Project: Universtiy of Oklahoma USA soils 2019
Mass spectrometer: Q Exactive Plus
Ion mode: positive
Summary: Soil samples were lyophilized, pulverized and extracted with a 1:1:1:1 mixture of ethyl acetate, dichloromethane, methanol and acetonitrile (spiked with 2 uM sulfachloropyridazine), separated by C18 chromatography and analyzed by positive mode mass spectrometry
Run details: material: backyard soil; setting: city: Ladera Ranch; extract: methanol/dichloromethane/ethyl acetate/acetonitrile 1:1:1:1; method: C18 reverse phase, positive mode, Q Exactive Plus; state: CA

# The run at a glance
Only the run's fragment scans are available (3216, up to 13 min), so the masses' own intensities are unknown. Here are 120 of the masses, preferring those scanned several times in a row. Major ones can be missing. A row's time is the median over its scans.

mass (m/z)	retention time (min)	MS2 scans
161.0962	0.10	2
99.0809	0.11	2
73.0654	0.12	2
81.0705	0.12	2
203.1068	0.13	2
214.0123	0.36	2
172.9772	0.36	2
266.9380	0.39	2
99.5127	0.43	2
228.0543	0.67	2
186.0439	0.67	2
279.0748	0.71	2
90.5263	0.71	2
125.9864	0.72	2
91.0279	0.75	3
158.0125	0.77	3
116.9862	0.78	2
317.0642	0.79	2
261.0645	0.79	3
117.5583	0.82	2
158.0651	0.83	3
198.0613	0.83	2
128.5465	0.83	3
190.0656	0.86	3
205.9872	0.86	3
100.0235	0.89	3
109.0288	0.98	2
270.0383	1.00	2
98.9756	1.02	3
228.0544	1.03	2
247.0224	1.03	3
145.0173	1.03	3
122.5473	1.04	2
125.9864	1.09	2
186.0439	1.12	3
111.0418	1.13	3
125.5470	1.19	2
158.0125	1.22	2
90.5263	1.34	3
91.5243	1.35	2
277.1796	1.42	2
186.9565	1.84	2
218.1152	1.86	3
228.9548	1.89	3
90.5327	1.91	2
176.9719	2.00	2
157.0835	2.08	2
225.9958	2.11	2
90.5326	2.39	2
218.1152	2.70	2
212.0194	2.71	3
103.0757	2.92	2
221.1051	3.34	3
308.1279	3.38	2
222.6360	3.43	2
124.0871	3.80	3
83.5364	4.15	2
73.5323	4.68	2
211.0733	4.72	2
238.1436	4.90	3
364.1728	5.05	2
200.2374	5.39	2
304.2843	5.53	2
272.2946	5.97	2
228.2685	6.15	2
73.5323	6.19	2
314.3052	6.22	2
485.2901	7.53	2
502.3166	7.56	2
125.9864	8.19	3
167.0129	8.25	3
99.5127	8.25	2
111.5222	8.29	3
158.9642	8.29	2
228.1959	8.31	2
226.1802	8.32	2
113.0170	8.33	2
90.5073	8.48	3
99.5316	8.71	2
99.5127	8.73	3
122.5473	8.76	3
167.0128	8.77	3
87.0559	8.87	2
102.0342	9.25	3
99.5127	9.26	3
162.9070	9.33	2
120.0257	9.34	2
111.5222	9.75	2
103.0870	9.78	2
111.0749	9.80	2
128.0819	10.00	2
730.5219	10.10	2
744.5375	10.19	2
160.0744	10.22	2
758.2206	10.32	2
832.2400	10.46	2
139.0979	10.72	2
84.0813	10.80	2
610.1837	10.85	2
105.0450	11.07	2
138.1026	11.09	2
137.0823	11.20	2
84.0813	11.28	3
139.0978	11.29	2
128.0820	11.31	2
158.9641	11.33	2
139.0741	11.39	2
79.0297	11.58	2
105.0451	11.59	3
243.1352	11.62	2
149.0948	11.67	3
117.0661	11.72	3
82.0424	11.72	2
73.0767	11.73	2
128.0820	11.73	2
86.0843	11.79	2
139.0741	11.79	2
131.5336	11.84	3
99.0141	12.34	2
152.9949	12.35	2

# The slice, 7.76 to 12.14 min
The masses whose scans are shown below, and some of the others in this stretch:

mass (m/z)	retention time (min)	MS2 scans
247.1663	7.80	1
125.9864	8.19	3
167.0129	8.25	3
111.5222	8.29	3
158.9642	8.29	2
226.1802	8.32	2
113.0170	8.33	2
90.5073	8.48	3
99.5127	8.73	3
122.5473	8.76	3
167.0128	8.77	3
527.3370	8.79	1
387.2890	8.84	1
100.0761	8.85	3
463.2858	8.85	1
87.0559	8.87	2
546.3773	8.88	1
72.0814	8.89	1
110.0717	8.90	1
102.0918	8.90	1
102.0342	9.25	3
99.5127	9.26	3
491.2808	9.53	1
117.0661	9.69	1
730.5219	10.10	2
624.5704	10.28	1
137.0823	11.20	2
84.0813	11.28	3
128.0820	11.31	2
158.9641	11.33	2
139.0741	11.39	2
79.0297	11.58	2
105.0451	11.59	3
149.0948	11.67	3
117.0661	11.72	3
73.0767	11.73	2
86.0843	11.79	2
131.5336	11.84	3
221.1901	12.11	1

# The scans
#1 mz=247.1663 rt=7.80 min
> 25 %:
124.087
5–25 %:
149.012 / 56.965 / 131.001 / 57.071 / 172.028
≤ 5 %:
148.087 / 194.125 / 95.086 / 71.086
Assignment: Peaks explained: 124.087 C6H10N3+, 57.071 C4H9+. Tentative composition C12H19N6+.

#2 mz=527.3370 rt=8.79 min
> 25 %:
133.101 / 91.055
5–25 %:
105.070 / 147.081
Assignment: Tentative composition C32H47O6+.

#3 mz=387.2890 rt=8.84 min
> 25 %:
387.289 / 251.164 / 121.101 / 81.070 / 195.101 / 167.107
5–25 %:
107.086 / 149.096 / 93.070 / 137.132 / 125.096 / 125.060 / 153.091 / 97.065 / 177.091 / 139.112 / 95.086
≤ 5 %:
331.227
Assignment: Fragment formulas: 251.164 C15H23O3+, 195.101 C11H15O3+, 121.101 C9H13+, 81.070 C6H9+. C25H39O3+; most likely C25H38O3 as [M+H]+. No structure assigned.
Ranked candidates for C25H38O3 [M+H]+: CC(C)CC(CC1=CCC2CC1C2(C)C)C1C(=O)C(C)(C)C(=O)C(C)(C)C1=O 11%; CC(C)CC1CC2(CC3CC(C2)C3(C)C)OC2=C1C(=O)C(C)(C)C(=O)C2(C)C 7%; C=CC1(CCC=C(C)C)CC(CC(C)C)C2=C(O1)C(C)(C)C(=O)C(C)(C)C2=O 6%; CC(C)=CCCC1=CCC2(C(=O)C(C)(C)C(=O)C(C)(C)C2=O)C(CC(C)C)C1 4%; CC(C)CC1C2=C(OC3(C)C=CC(C(C)C)CC13)C(C)(C)C(=O)C(C)(C)C2=O 3%; none of these 69%

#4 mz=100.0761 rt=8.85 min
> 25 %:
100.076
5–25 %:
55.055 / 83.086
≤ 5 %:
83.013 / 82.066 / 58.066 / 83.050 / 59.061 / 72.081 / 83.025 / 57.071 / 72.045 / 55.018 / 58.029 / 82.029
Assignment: C5H10NO+; most likely C5H9NO as [M+H]+. No structure assigned.

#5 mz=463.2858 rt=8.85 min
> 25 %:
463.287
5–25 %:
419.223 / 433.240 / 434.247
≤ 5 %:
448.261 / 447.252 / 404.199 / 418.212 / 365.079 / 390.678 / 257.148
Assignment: C31H35N4+; most likely C31H34N4 as [M+H]+. No structure assigned. Class: Tetrapyrroles and derivatives.
Ranked candidates for C31H34N4 [M+H]+: CCC1=Cc2cc3[nH]c(cc4nc(cc5[nH]c6c(c1n2)CCc6c5C)C(CC)=C4C)c(CC)c3C 6%; CCC1=C(C)c2cc3[nH]c4c(c5nc(cc6[nH]c(cc1n2)c(C)c6CC)C(C)=C5)CC(C)c4c3C 4%; CCC1=C(C)c2cc3nc(cc4[nH]c(c(CC)c4C)c4c5[nH]c(cc1n2)c(C)c5CC4)C(C)=C3C (in silico) 4%; none of these 86%

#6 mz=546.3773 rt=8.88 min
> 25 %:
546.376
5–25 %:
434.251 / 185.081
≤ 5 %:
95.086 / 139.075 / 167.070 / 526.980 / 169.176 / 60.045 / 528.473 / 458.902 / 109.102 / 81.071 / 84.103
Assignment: Fragments with one fitting formula: 109.102 C8H13+, 95.086 C7H11+, 81.071 C6H9+, 60.045 C2H6NO+.

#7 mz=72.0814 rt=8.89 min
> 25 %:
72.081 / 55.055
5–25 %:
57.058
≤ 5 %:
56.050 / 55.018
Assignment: Tentative composition C4H10N+.

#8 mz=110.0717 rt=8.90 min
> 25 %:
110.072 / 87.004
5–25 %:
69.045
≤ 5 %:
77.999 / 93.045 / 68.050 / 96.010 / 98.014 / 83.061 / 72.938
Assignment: Tentative composition C5H8N3+.

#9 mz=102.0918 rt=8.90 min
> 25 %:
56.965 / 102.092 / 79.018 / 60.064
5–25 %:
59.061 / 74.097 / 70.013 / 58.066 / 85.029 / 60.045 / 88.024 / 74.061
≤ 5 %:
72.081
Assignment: Composition C5H12NO+; not identified further. This scan alone may not settle the call. Some main peaks are unassigned, so the spectrum may be mixed.

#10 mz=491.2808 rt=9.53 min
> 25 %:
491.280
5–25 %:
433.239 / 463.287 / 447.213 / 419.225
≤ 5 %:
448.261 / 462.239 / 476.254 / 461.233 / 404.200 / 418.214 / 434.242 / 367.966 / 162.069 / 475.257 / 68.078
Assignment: Tentative composition C32H35N4O+.

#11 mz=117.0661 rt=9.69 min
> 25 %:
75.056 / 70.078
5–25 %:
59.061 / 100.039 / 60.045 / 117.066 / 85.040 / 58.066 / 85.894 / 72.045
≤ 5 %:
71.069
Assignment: C4H9N2O2+; most likely C4H8N2O2 as [M+H]+. No structure assigned.
Ranked candidates for C4H8N2O2 [M+H]+: N-[(Z)-methoxyiminomethyl]acetamide, CON=CNC(C)=O 8%; CC(=O)NNC(C)=O 7%; methyl N'-acetylcarbamimidate, COC(N)=NC(C)=O 5%; none of these 80%

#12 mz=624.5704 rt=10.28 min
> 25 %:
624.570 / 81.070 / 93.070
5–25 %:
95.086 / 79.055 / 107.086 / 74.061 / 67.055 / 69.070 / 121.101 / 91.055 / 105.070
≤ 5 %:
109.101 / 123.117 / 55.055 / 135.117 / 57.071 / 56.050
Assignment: Peaks explained: 107.086 C8H11+, 95.086 C7H11+, 93.070 C7H9+, 81.070 C6H9+, 79.055 C6H7+, 74.061 C3H8NO+. Tentative composition C42H74NO2+.

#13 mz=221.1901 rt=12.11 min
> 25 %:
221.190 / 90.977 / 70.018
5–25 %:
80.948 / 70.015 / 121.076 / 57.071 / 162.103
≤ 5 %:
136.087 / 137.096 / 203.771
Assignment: Fragments with one fitting formula: 57.071 C4H9+.

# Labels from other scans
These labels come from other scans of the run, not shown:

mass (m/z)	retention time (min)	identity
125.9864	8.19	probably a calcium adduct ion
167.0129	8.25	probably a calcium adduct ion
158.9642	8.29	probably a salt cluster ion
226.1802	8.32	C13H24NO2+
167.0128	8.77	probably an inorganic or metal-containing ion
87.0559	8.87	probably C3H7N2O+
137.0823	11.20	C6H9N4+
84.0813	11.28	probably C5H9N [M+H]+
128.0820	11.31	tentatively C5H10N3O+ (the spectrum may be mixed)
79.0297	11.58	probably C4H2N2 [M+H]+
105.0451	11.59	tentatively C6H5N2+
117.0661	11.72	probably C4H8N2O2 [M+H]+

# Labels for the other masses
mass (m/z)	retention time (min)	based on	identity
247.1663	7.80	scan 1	tentatively C12H19N6+
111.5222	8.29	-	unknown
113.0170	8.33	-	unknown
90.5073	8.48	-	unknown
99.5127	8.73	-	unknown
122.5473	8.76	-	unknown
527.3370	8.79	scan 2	tentatively C32H47O6+
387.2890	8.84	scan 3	probably C25H38O3 [M+H]+
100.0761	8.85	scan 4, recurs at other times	probably C5H9NO [M+H]+ (perhaps background, or a peak's tail)
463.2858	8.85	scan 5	probably C31H34N4 [M+H]+
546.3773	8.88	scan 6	unknown
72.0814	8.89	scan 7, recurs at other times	tentatively C4H10N+ (perhaps background, or a peak's tail)
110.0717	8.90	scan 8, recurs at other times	tentatively C5H8N3+ (perhaps background, or a peak's tail)
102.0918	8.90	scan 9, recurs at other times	probably C5H12NO+ (the spectrum may be mixed) (perhaps background, or a peak's tail)
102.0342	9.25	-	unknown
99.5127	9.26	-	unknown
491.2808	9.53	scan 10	tentatively C32H35N4O+
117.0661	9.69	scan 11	probably C4H8N2O2 [M+H]+
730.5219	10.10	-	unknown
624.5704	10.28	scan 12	tentatively C42H74NO2+
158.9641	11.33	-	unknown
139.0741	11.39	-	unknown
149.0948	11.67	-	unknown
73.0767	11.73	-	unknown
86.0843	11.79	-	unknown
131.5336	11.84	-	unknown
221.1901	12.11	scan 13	unknown